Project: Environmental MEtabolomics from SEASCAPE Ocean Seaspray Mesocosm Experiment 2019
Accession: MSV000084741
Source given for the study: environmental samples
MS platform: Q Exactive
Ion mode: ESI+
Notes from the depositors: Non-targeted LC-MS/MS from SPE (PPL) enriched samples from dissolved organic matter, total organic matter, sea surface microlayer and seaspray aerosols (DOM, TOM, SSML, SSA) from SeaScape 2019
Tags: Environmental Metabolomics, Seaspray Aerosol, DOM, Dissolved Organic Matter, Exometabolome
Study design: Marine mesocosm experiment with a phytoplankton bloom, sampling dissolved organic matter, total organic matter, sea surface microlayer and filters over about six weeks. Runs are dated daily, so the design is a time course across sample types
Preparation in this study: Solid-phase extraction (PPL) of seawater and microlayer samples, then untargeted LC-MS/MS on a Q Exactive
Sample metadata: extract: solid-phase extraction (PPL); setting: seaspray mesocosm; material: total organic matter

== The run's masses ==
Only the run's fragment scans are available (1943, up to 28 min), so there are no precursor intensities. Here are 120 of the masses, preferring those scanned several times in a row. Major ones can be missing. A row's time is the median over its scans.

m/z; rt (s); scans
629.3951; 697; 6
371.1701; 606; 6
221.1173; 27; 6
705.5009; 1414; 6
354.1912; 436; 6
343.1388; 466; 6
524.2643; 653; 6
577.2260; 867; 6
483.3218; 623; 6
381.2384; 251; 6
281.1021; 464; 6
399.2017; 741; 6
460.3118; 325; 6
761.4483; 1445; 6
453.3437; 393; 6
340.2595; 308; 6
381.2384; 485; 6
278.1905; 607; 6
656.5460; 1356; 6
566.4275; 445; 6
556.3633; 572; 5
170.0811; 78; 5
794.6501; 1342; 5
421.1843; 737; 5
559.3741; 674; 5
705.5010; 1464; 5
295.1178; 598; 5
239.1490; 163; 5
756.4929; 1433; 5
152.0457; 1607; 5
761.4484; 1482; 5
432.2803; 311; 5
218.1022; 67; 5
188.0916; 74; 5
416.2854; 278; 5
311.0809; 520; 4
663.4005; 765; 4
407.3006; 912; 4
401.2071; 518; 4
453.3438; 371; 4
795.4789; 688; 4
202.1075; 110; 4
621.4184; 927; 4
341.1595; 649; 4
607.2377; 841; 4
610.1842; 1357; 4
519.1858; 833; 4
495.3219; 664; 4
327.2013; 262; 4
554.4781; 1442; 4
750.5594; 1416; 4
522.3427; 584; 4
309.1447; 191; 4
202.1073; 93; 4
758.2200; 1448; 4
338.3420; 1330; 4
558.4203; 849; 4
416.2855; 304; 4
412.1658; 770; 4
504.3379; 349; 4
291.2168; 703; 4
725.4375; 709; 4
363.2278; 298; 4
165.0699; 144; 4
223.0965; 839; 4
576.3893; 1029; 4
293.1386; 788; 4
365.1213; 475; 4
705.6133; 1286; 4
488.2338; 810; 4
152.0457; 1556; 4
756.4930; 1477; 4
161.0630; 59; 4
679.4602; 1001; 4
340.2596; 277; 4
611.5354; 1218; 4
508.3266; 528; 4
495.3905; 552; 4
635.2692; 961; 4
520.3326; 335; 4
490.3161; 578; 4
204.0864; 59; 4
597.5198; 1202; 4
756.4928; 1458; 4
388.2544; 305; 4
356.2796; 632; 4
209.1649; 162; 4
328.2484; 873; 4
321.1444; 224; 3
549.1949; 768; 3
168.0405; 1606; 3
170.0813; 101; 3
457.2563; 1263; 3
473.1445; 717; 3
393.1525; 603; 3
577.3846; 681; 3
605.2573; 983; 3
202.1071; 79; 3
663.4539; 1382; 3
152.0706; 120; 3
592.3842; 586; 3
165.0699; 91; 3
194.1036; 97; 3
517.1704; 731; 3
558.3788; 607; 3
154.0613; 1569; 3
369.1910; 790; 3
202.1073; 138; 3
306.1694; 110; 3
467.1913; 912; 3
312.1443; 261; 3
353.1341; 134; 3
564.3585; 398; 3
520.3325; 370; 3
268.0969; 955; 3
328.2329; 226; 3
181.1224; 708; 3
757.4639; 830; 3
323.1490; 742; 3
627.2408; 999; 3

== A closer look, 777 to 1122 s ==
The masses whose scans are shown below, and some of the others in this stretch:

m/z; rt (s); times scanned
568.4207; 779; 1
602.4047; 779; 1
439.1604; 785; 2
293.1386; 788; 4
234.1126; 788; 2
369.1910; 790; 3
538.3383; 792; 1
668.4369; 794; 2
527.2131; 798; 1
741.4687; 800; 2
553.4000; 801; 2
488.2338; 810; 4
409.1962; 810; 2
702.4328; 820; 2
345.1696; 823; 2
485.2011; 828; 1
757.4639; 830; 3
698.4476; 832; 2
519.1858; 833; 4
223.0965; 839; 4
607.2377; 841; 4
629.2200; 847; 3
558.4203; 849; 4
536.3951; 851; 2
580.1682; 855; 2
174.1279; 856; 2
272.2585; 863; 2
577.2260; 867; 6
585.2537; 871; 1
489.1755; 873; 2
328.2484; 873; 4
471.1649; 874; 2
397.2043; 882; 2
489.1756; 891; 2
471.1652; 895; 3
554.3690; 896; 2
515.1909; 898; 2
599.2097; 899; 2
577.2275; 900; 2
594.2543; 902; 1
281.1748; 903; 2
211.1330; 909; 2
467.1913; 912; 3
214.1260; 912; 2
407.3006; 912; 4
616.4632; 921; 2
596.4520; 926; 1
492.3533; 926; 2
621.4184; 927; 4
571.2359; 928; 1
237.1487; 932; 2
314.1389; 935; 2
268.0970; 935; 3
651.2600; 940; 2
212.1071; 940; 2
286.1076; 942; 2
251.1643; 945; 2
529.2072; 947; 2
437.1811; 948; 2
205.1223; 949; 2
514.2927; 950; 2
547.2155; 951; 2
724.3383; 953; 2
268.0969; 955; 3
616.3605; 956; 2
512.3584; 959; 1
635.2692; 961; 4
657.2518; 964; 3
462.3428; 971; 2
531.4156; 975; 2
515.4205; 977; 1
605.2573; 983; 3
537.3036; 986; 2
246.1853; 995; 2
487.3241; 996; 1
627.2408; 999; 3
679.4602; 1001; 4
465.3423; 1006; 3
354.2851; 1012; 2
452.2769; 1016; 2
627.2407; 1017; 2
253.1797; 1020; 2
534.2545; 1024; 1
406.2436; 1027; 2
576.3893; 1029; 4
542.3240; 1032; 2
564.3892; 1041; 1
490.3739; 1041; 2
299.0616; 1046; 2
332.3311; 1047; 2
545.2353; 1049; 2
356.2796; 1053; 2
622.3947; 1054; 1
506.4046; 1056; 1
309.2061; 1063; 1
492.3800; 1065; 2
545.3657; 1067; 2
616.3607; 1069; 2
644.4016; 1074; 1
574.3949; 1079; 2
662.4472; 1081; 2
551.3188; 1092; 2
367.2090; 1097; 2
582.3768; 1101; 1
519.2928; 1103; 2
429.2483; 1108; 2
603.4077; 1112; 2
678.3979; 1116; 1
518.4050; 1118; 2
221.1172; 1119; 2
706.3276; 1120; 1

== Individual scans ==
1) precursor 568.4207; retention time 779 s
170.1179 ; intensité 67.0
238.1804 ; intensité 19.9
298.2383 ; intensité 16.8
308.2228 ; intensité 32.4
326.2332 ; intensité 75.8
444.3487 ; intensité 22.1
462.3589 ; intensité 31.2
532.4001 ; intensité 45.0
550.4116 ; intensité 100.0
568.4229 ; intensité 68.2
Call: Ion formula C32H58NO7+; adduct and structure open. Confidence 0.99.
Fragment ions: 568.4229: precursor | 550.4116: C32H56NO6+ loss of H2O | 532.4001: C32H54NO5+ loss of 2 H2O | 462.3589: C28H48NO4+ | 326.2332: C18H32NO4+ | 308.2228: C18H30NO3+ | 298.2383: C17H32NO3+ | 238.1804: C14H24NO2+ | 170.1179: C9H16NO2+

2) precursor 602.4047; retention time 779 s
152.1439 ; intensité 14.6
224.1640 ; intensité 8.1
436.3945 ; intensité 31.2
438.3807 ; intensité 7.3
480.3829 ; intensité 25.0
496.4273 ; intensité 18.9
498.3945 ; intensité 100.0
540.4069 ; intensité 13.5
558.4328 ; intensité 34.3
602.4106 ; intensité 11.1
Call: Fragments with one fitting formula: 152.1439 C10H18N+.

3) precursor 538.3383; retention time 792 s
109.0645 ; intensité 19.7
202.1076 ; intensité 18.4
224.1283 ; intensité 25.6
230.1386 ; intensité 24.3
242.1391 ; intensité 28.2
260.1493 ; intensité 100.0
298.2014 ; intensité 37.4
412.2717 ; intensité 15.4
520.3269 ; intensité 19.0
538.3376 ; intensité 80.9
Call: Tentative composition C29H48NO8+. Confidence 0.68.
Fragment ions: 538.3376: precursor | 520.3269: C29H46NO7+ loss of H2O | 298.2014: C16H28NO4+ | 260.1493: C12H22NO5+ | 242.1391: C12H20NO4+ | 230.1386: C11H20NO4+ | 224.1283: C12H18NO3+ | 202.1076: C9H16NO4+ | 109.0645: C7H9O+

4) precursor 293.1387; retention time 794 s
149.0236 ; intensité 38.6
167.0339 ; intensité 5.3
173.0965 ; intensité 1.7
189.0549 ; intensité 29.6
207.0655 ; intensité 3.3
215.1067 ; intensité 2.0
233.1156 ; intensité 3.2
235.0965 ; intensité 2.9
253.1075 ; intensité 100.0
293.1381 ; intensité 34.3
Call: Tentative composition C16H21O5+. Confidence 0.78.
Fragment ions: 293.1381: precursor | 253.1075: C13H17O5+ loss of C3H4 | 189.0549: C11H9O3+ | 167.0339: C8H7O4+ | 149.0236: C8H5O3+

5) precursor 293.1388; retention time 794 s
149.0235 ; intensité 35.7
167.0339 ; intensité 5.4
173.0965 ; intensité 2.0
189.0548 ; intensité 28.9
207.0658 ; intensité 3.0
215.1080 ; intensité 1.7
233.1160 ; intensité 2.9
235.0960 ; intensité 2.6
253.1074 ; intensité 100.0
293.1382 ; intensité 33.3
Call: Tentative composition C16H21O5+. Confidence 0.78.
Fragment ions: 293.1382: precursor | 253.1074: C13H17O5+ loss of C3H4 | 189.0548: C11H9O3+ | 167.0339: C8H7O4+ | 149.0235: C8H5O3+

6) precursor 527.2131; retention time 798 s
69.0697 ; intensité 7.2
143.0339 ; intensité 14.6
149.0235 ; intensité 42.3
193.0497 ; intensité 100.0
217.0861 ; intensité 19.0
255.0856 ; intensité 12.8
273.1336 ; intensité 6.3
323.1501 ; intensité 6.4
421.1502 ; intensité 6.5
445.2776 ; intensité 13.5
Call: Tentative composition C25H35O12+. Confidence 0.69.
Fragment ions: 421.1502: C21H25O9+ | 273.1336: C13H21O6+ | 255.0856: C12H15O6+ | 217.0861: C13H13O3+ | 193.0497: C10H9O4+ | 149.0235: C8H5O3+ | 143.0339: C6H7O4+ | 69.0697: C5H9+

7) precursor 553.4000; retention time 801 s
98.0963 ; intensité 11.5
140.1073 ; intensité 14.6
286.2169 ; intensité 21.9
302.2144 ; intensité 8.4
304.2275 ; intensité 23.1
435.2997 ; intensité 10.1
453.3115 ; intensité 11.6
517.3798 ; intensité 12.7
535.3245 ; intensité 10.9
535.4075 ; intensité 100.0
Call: Ion formula C34H53N2O4+; adduct and structure open. This scan alone may not settle the call.

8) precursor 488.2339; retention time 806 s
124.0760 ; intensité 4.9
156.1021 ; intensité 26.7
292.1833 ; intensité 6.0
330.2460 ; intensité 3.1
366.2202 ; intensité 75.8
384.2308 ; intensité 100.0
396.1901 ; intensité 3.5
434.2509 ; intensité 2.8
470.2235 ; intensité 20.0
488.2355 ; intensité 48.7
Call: Losses from the precursor: H2O to 470.2235. Fragments with one fitting formula: 156.1021 C8H14NO2+.

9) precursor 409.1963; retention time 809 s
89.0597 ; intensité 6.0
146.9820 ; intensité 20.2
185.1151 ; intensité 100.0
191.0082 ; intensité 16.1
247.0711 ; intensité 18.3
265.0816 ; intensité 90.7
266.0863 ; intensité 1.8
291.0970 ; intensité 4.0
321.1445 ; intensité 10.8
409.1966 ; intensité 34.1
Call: Tentatively bis[2-(2-butoxyethoxy)ethyl] hydrogen phosphate, CCCCOCCOCCOP(=O)(O)OCCOCCOCCCC (C16H35O8P, [M+Na]+). Confidence 0.69. Likely class: Organic phosphoric acids and derivatives.
Fragment ions: 409.1966: precursor | 321.1445: C12H27NaO6P+ loss of C4H8O2 | 265.0816: C8H19NaO6P+ | 247.0711: C8H17NaO5P+ | 191.0082: C4H9NaO5P+ | 185.1151: C8H18NaO3+ | 146.9820: C2H5NaO4P+ | 89.0597: C4H9O2+
Ranked candidates for C16H35O8P [M+Na]+: 0.69 bis[2-(2-butoxyethoxy)ethyl] hydrogen phosphate, CCCCOCCOCCOP(=O)(O)OCCOCCOCCCC | 0.31 other

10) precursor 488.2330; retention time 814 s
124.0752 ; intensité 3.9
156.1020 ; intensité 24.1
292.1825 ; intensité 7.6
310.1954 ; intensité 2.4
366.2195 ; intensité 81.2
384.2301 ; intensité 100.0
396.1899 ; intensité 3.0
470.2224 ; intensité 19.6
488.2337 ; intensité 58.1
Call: Losses from the precursor: H2O to 470.2224. Fragments with one fitting formula: 156.1020 C8H14NO2+.

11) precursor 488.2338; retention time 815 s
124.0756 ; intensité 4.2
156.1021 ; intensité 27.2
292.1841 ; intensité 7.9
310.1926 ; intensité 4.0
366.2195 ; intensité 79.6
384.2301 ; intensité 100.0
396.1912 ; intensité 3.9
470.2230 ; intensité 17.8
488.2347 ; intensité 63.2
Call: Losses from the precursor: H2O to 470.2230. Fragments with one fitting formula: 156.1021 C8H14NO2+.

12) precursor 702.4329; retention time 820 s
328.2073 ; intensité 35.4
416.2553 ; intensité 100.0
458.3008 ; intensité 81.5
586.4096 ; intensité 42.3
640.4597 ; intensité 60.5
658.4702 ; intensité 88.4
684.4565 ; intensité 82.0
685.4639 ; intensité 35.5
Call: Tentative composition C38H60N3O9+. This scan alone may not settle the call.

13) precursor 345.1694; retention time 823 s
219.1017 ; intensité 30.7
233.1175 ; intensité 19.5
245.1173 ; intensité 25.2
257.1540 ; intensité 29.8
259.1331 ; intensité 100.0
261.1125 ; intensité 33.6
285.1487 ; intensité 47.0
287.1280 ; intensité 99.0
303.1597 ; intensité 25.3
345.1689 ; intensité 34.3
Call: Ion formula C20H25O5+; adduct and structure open. Confidence 1.00.
Fragment ions: 345.1689: precursor | 303.1597: C18H23O4+ loss of C2H2O | 287.1280: C17H19O4+ loss of C3H6O | 285.1487: C18H21O3+ loss of C2H4O2 | 261.1125: C15H17O4+ loss of C5H8O | 259.1331: C16H19O3+ loss of C4H6O2 | 257.1540: C17H21O2+ loss of C3H4O3 | 245.1173: C15H17O3+ | 233.1175: C14H17O3+ | 219.1017: C13H15O3+

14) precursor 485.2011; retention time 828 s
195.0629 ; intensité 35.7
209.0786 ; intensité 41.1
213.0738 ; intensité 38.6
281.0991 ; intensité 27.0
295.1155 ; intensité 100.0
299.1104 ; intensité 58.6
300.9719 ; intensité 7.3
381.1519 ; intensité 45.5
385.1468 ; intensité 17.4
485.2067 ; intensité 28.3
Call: Likely formula C21H34O11 ([M+Na]+, ion C21H34NaO11+). Confidence 1.00. Likely class: Carboxylic acids and derivatives.
Fragment ions: 385.1468: C16H26NaO9+ | 381.1519: C17H26NaO8+ | 299.1104: C12H20NaO7+ | 295.1155: C13H20NaO6+ | 281.0991: C12H18NaO6+ | 213.0738: C8H14NaO5+ | 209.0786: C9H14NaO4+ | 195.0629: C8H12NaO4+
Ranked candidates for C21H34O11 [M+Na]+: 0.23 COC(=O)CC(C)OC(=O)CC(C)OC(=O)CC(C)OC(=O)CC(C)OC(=O)CC(C)O (in silico) | 0.77 other

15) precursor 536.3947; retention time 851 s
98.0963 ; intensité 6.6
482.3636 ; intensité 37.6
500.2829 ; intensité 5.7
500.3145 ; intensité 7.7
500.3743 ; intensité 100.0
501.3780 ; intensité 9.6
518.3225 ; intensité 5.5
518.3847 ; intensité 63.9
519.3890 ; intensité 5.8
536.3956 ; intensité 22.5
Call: Ion formula C31H54NO6+; adduct and structure open. Confidence 0.99.
Fragment ions: 536.3956: precursor | 518.3847: C31H52NO5+ loss of H2O | 500.3743: C31H50NO4+ loss of 2 H2O | 482.3636: C31H48NO3+ loss of 3 H2O | 98.0963: C6H12N+

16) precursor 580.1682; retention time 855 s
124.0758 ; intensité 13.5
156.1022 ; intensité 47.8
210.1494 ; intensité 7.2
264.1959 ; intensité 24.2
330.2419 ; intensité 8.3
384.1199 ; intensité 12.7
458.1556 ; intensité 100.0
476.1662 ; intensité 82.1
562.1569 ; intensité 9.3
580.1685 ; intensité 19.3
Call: Fragments with one fitting formula: 156.1022 C8H14NO2+, 124.0758 C7H10NO+.

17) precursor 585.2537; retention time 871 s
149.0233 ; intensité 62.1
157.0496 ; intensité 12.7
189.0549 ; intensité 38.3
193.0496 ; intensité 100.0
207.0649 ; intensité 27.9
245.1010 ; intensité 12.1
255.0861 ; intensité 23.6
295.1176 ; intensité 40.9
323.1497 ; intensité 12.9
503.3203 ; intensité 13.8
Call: Tentative composition C28H41O13+. This ion alone may not settle the call. Confidence 0.61.
Fragment ions: 323.1497: C17H23O6+ | 295.1176: C15H19O6+ | 255.0861: C12H15O6+ | 245.1010: C11H17O6+ | 207.0649: C11H11O4+ | 193.0496: C10H9O4+ | 189.0549: C11H9O3+ | 157.0496: C7H9O4+ | 149.0233: C8H5O3+

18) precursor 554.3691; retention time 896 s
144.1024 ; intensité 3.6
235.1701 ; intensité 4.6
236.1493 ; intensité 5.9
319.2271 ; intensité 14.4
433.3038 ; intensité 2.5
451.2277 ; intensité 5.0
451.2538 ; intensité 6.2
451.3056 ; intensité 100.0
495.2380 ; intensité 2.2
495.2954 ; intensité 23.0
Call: Losses from the precursor: C3H9N to 495.2954. Ranked ion formulas (unconfirmed): C30H52NO8+ 0.66. Assuming C30H52NO8+: assigned product ions: 495.2954 C27H43O8+, 451.3056 C26H43O6+, 319.2271 C20H31O3+, 236.1493 C10H22NO5+, 235.1701 C15H23O2+.

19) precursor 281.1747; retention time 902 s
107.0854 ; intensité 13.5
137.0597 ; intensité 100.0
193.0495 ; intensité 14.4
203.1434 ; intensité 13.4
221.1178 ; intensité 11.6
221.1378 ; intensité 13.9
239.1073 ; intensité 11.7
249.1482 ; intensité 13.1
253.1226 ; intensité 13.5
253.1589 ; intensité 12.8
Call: Ion formula C16H25O4+; adduct and structure open. This scan alone may not settle the call. Confidence 0.95.
Fragment ions: 249.1482: C15H21O3+ loss of CH4O | 221.1178: C13H17O3+ loss of C3H8O | 203.1434: C14H19O+ loss of C2H6O3 | 137.0597: C8H9O2+ | 107.0854: C8H11+
Ranked candidates: 0.06 Artemether, COC1OC2OC3(C)CCC4C(C)CCC(C1C)C24OO3 as [M+H-H2O]+ | 0.06 C=C(C)C=CC(=O)C(C)(C)CC(OC(C)=O)C(=O)CC as [M+H]+ | 0.03 CC1=CC2OC3C(O)CCC(C)(C2(CO)CC1)C31CO1 as [M+H]+ | 0.85 other

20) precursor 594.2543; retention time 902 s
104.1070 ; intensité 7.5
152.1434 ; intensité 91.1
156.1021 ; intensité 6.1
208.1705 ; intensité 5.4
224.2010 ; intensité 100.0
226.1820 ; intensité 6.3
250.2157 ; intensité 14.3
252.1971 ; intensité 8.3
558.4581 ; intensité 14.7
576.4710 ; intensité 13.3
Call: Tentative composition C29H40NO12+. This ion alone may not settle the call. Confidence 0.77.
Fragment ions: 250.2157: C16H28NO+ | 224.2010: C14H26NO+ | 208.1705: C13H22NO+ | 156.1021: C8H14NO2+ | 152.1434: C10H18N+

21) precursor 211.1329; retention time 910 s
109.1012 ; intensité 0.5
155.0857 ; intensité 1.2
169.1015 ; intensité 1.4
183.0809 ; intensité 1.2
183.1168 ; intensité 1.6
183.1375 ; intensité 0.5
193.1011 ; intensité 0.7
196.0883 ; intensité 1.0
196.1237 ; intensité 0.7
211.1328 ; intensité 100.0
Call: Tentative composition C12H19O3+. This ion alone may not settle the call.

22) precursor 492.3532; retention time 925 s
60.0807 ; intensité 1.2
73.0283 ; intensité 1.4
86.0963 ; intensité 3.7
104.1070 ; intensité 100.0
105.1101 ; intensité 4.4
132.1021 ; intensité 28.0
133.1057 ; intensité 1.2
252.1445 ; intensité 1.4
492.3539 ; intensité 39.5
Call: Tentative composition C25H50NO8+. Confidence 0.57.
Fragment ions: 492.3539: precursor | 132.1021: C6H14NO2+ | 104.1070: C5H14NO+

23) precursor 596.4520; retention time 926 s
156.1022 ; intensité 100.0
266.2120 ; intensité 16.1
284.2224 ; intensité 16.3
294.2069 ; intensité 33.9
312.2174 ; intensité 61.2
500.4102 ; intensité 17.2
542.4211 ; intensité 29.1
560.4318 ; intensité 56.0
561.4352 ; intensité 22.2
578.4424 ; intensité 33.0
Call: Ion formula C34H62NO7+; adduct and structure open. Confidence 0.91.
Fragment ions: 578.4424: C34H60NO6+ loss of H2O | 560.4318: C34H58NO5+ loss of 2 H2O | 542.4211: C34H56NO4+ loss of 3 H2O | 500.4102: C32H54NO3+ | 312.2174: C17H30NO4+ | 294.2069: C17H28NO3+ | 284.2224: C16H30NO3+ | 266.2120: C16H28NO2+ | 156.1022: C8H14NO2+

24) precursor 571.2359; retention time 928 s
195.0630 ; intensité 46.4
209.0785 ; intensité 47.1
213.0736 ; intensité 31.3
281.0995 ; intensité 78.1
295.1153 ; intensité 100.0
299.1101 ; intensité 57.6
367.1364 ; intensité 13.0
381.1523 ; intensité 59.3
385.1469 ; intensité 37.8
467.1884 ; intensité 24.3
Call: Likely formula C25H40O13 ([M+Na]+, ion C25H40NaO13+). Confidence 0.99. Likely class: Carboxylic acids and derivatives.
Fragment ions: 467.1884: C21H32NaO10+ | 385.1469: C16H26NaO9+ | 381.1523: C17H26NaO8+ | 367.1364: C16H24NaO8+ | 299.1101: C12H20NaO7+ | 295.1153: C13H20NaO6+ | 281.0995: C12H18NaO6+ | 213.0736: C8H14NaO5+ | 209.0785: C9H14NaO4+ | 195.0630: C8H12NaO4+
Ranked candidates for C25H40O13 [M+Na]+: 0.18 COC(=O)CC(C)OC(=O)CC(C)OC(=O)CC(C)OC(=O)CC(C)OC(=O)CC(C)OC(=O)CC(C)O (in silico) | 0.04 CCC(O)C(=O)OC(CC)C(=O)OC(CC)C(=O)OC(CC)C(=O)OC(CC)C(=O)OC(CC)C(=O)OC | 0.78 other

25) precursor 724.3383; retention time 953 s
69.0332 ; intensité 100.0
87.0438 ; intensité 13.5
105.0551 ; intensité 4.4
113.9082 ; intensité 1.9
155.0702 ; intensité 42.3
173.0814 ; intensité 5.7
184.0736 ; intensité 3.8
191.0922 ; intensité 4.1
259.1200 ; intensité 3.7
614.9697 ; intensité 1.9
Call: Likely formula C32H50O17 ([M+NH4]+, ion C32H54NO17+). Confidence 0.96. Likely class: Carboxylic acids and derivatives.
Fragment ions: 191.0922: C8H15O5+ | 173.0814: C8H13O4+ | 155.0702: C8H11O3+ | 105.0551: C4H9O3+ | 87.0438: C4H7O2+ | 69.0332: C4H5O+
Ranked candidates for C32H50O17 [M+NH4]+: 0.23 CC(O)CC(=O)OC(C)CC(=O)OC(C)CC(=O)OC(C)CC(=O)OC(C)CC(=O)OC(C)CC(=O)OC(C)CC(=O)OC(C)CC(=O)O (in silico) | 0.77 other

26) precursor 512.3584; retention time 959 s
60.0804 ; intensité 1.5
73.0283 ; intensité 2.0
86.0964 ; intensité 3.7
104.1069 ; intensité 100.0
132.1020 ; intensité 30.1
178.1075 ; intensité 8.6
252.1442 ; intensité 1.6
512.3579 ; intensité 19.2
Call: Formula only (level 4): ion C28H50NO7+; adduct uncertain.
Fragment ions: 512.3579: precursor | 178.1075: C7H16NO4+ | 132.1020: C6H14NO2+ | 104.1069: C5H14NO+

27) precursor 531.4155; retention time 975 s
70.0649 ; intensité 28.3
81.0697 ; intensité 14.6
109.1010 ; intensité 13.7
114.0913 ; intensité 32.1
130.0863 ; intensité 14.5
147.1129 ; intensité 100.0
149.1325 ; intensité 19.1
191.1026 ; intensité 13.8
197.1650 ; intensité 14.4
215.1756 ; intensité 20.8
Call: Ion formula C32H55N2O4+; adduct and structure open. Confidence 0.95. Likely class: Prenol lipids.
Fragment ions: 215.1756: C11H23N2O2+ | 197.1650: C11H21N2O+ | 191.1026: C7H15N2O4+ | 149.1325: C11H17+ | 147.1129: C6H15N2O2+ | 130.0863: C6H12NO2+ | 114.0913: C6H12NO+ | 109.1010: C8H13+ | 81.0697: C6H9+ | 70.0649: C4H8N+

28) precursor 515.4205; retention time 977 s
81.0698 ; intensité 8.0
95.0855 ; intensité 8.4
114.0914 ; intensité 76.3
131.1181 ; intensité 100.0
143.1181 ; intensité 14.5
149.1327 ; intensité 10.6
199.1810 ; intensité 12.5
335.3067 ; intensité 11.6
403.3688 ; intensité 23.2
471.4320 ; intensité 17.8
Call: Likely formula C32H54N2O3 ([M+H]+, ion C32H55N2O3+). Confidence 0.93. Likely class: Prenol lipids.
Fragment ions: 471.4320: C31H55N2O+ loss of CO2 | 403.3688: C26H47N2O+ | 335.3067: C21H39N2O+ | 199.1810: C11H23N2O+ | 149.1327: C11H17+ | 143.1181: C7H15N2O+ | 131.1181: C6H15N2O+ | 114.0914: C6H12NO+ | 95.0855: C7H11+ | 81.0698: C6H9+

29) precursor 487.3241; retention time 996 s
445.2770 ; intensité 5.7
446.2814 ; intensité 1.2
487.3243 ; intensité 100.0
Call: Ion formula C24H48NaO8+; adduct and structure open. Confidence 0.99.
Fragment ions: 487.3243: precursor | 445.2770: C21H42NaO8+ loss of C3H6
Ranked candidates for C24H48O8 [M+Na]+: 0.08 CCCCCCCCC(=O)OCCOCCOCCOCCOCCOCCOC(C)C | 0.04 C=CCOCCOCCOCCOCCOCCOCCOCCOCCCCCCC | 0.03 C=CCOCC(C)OCC(C)OCC(C)OCC(C)OCC(C)OCC(C)OCC(C)O (in silico) | 0.85 other

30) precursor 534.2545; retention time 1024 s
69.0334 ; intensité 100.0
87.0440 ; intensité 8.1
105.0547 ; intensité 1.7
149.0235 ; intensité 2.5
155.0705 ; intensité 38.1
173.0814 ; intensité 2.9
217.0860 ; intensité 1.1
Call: Likely formula C24H36O12 ([M+NH4]+, ion C24H40NO12+). Confidence 0.85. Likely class: Carboxylic acids and derivatives.
Fragment ions: 155.0705: C8H11O3+ | 87.0440: C4H7O2+ | 69.0334: C4H5O+
Ranked candidates for C24H36O12 [M+NH4]+: 0.41 CC1CC(=O)OC(C)CC(=O)OC(C)CC(=O)OC(C)CC(=O)OC(C)CC(=O)OC(C)CC(=O)O1 | 0.59 other

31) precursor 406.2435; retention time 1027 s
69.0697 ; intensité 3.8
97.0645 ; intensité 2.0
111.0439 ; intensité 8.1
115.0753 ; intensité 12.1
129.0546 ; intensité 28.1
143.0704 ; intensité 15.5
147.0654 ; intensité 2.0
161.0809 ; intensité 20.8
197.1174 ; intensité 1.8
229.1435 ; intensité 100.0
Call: Likely formula C19H32O8 ([M+NH4]+, ion C19H36NO8+). Confidence 0.99.
Fragment ions: 229.1435: C12H21O4+ | 161.0809: C7H13O4+ | 143.0704: C7H11O3+ | 129.0546: C6H9O3+ | 115.0753: C6H11O2+ | 111.0439: C6H7O2+
Ranked candidates for C19H32O8 [M+NH4]+: 0.12 COC(=O)CCCCC(=O)OCC(C)(C)COC(=O)CCCCC(=O)OC (in silico) | 0.88 other

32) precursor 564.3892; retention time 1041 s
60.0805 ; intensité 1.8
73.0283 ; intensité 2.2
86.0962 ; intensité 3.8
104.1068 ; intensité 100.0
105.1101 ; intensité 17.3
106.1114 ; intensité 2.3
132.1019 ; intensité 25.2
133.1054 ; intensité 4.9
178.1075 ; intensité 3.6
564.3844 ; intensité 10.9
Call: Ranked ion formulas (unconfirmed): C32H54NO7+ 0.84. Assuming C32H54NO7+: assigned product ions: 132.1019 C6H14NO2+, 104.1068 C5H14NO+.

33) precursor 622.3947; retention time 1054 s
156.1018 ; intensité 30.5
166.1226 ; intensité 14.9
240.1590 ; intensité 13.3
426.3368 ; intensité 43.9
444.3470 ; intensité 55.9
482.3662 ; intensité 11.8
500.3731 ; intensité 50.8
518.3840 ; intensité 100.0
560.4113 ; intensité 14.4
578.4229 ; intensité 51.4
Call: Tentative composition C34H56NO9+. Confidence 0.76.
Fragment ions: 518.3840: C31H52NO5+ | 500.3731: C31H50NO4+ | 444.3470: C28H46NO3+ | 426.3368: C28H44NO2+ | 240.1590: C13H22NO3+ | 166.1226: C10H16NO+ | 156.1018: C8H14NO2+

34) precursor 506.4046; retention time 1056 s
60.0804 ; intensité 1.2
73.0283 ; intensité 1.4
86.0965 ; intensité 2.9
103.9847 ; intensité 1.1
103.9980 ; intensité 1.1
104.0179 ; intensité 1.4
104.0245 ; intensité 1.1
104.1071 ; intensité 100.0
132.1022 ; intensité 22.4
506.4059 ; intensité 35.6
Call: Fragments with one fitting formula: 132.1022 C6H14NO2+, 104.1071 C5H14NO+. Ranked ion formulas (unconfirmed): C27H56NO7+ 0.84.

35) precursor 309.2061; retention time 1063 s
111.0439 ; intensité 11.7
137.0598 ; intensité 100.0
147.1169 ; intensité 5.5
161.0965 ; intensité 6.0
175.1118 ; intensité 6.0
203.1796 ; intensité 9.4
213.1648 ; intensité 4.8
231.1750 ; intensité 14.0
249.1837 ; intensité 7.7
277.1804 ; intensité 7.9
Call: Likely formula C18H28O4 ([M+H]+, ion C18H29O4+). Confidence 0.79.
Fragment ions: 277.1804: C17H25O3+ loss of CH4O | 231.1750: C16H23O+ loss of C2H6O3 | 203.1796: C15H23+ | 175.1118: C12H15O+ | 161.0965: C11H13O+ | 147.1169: C11H15+ | 137.0598: C8H9O2+ | 111.0439: C6H7O2+

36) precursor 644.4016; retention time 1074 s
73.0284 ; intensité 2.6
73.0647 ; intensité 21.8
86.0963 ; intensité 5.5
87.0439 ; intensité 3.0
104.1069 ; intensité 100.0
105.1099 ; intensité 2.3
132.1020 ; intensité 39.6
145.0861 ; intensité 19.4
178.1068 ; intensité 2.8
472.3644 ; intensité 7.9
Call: Fragments with one fitting formula: 145.0861 C7H13O3+, 132.1020 C6H14NO2+, 104.1069 C5H14NO+, 86.0963 C5H12N+, 73.0647 C4H9O+. Ranked ion formulas (unconfirmed): C33H58NO11+ 0.35.

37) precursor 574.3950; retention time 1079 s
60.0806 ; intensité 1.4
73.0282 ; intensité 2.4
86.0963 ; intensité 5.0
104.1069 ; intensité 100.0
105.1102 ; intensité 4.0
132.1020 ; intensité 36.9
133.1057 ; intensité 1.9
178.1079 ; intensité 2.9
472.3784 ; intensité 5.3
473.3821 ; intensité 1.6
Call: Likely formula C30H55NO9 ([M+H]+, ion C30H56NO9+). This scan alone may not settle the call. Confidence 0.71.
Fragment ions: 132.1020: C6H14NO2+ | 104.1069: C5H14NO+ | 86.0963: C5H12N+

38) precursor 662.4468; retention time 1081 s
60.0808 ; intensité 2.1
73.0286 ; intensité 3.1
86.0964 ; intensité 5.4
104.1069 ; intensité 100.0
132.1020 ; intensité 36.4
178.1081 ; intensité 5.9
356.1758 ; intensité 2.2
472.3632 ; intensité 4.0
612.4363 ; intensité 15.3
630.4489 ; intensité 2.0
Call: Fragments with one fitting formula: 132.1020 C6H14NO2+, 104.1069 C5H14NO+, 86.0964 C5H12N+.

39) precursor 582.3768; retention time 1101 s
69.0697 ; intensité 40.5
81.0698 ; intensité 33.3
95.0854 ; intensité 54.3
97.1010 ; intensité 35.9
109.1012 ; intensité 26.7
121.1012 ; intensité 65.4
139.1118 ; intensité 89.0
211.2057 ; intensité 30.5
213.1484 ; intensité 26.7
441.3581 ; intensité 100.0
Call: A weak lead: PE 23:0;O, C28H56NO9P, [M+H]+. Confidence 0.60.
Fragment ions: 441.3581: C26H49O5+ | 213.1484: C12H21O3+ | 211.2057: C14H27O+ | 139.1118: C9H15O+ | 121.1012: C9H13+ | 109.1012: C8H13+ | 97.1010: C7H13+ | 95.0854: C7H11+ | 81.0698: C6H9+ | 69.0697: C5H9+

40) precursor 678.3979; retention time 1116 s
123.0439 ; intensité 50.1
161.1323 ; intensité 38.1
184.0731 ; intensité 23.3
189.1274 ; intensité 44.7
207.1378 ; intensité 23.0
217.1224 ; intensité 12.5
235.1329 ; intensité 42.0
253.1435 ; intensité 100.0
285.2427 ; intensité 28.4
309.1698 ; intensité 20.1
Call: Ranked ion formulas (unconfirmed): C33H61NO11P+ 0.53. Assuming C33H61NO11P+: assigned product ions: 309.1698 C17H25O5+, 285.2427 C17H33O3+, 253.1435 C14H21O4+, 235.1329 C14H19O3+, 217.1224 C14H17O2+, 207.1378 C13H19O2+, 189.1274 C13H17O+, 184.0731 C5H15NO4P+, 161.1323 C12H17+, 123.0439 C7H7O2+.

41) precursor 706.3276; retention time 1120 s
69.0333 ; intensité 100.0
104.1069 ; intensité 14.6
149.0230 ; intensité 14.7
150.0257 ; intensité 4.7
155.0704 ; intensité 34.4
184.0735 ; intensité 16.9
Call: Likely formula C32H48O16 ([M+NH4]+, ion C32H52NO16+). This ion alone may not settle the call. Confidence 0.78.
Fragment ions: 155.0704: C8H11O3+ | 149.0230: C8H5O3+ | 69.0333: C4H5O+

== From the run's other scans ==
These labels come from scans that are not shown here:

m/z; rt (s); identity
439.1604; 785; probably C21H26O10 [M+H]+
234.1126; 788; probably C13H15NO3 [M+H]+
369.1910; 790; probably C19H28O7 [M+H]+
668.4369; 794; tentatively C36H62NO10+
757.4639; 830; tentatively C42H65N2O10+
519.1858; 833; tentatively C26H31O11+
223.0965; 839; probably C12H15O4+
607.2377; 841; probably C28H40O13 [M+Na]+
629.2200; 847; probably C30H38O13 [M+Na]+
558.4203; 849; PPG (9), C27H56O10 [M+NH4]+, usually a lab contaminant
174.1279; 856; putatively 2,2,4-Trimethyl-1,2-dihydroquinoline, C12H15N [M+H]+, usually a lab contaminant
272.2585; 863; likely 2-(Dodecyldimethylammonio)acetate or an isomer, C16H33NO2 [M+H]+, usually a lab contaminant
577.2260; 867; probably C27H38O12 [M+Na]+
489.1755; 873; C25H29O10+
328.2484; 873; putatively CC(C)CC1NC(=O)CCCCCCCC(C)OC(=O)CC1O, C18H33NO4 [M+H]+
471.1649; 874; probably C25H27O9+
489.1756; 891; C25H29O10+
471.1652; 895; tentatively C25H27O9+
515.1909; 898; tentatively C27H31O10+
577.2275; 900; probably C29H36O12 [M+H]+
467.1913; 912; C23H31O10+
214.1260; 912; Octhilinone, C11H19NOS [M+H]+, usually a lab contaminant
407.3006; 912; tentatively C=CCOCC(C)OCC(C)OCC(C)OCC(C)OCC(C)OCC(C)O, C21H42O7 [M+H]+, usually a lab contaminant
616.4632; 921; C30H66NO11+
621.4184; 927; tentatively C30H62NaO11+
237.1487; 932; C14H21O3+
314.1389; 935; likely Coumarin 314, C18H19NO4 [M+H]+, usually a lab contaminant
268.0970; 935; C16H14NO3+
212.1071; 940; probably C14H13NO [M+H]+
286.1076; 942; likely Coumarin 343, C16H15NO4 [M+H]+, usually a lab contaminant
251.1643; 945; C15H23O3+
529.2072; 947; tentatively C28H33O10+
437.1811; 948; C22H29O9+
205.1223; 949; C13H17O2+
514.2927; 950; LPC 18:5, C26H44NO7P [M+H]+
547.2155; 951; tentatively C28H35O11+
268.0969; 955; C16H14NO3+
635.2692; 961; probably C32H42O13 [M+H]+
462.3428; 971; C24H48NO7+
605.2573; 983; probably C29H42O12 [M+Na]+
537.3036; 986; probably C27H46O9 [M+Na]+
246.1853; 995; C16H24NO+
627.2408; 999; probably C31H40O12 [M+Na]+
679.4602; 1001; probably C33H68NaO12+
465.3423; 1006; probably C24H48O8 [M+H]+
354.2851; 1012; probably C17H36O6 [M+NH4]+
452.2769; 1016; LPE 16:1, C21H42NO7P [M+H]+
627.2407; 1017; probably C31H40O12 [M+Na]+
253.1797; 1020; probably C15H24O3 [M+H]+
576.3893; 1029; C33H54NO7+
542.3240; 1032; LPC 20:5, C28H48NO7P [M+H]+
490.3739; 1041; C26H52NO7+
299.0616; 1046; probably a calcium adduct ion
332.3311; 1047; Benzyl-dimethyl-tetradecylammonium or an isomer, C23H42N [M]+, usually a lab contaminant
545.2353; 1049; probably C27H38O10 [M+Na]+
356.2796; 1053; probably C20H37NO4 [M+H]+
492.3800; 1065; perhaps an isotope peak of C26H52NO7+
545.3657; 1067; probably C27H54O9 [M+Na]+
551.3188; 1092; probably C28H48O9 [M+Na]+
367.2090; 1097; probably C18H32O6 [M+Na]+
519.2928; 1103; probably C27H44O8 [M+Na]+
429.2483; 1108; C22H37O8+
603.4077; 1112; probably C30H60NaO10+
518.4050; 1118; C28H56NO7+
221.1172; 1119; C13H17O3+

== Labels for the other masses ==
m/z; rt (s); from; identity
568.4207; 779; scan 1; C32H58NO7+
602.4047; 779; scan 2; unlabelled
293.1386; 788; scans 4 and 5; tentatively C16H21O5+
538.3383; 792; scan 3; tentatively C29H48NO8+
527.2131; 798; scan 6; tentatively C25H35O12+
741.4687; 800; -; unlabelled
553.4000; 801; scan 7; probably C34H53N2O4+
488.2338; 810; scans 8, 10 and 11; unlabelled
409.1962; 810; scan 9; tentatively bis[2-(2-butoxyethoxy)ethyl] hydrogen phosphate, C16H35O8P [M+Na]+, usually a lab contaminant
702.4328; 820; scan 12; tentatively C38H60N3O9+
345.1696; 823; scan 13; C20H25O5+
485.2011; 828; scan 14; probably C21H34O11 [M+Na]+
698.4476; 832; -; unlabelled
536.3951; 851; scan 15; C31H54NO6+
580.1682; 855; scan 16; unlabelled
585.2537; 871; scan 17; tentatively C28H41O13+
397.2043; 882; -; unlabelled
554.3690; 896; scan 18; unlabelled
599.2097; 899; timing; probably [M+Na]+ of the molecule that gives 577.2275 (C29H36O12)
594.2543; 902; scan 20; tentatively C29H40NO12+
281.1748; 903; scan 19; probably C16H25O4+
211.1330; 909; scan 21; tentatively C12H19O3+
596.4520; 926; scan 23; C34H62NO7+
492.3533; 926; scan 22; tentatively C25H50NO8+
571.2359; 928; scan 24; probably C25H40O13 [M+Na]+
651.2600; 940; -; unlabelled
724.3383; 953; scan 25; probably C32H50O17 [M+NH4]+
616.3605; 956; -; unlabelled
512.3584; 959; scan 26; C28H50NO7+
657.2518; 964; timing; probably [M+Na]+ of the molecule that gives 635.2692 (C32H42O13)
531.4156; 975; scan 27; C32H55N2O4+
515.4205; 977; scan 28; probably C32H54N2O3 [M+H]+
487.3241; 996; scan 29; C24H48NaO8+
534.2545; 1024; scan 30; probably C24H36O12 [M+NH4]+
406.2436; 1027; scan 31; probably C19H32O8 [M+NH4]+
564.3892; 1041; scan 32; unlabelled
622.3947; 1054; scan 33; tentatively C34H56NO9+
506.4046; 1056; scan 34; unlabelled
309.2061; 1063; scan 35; probably C18H28O4 [M+H]+
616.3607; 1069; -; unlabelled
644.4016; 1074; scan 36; unlabelled
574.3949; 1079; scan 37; probably C30H55NO9 [M+H]+
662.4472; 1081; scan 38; unlabelled
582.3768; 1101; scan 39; tentatively PE 23:0;O, C28H56NO9P [M+H]+
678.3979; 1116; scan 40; unlabelled
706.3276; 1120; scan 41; probably C32H48O16 [M+NH4]+

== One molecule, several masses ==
- At 900 s, 2 masses probably come from one molecule, C29H36O12: 577.2275 [M+H]+ and 599.2097 [M+Na]+.
- At 961 s, 2 masses probably come from one molecule, C32H42O13: 635.2692 [M+H]+ and 657.2518 [M+Na]+.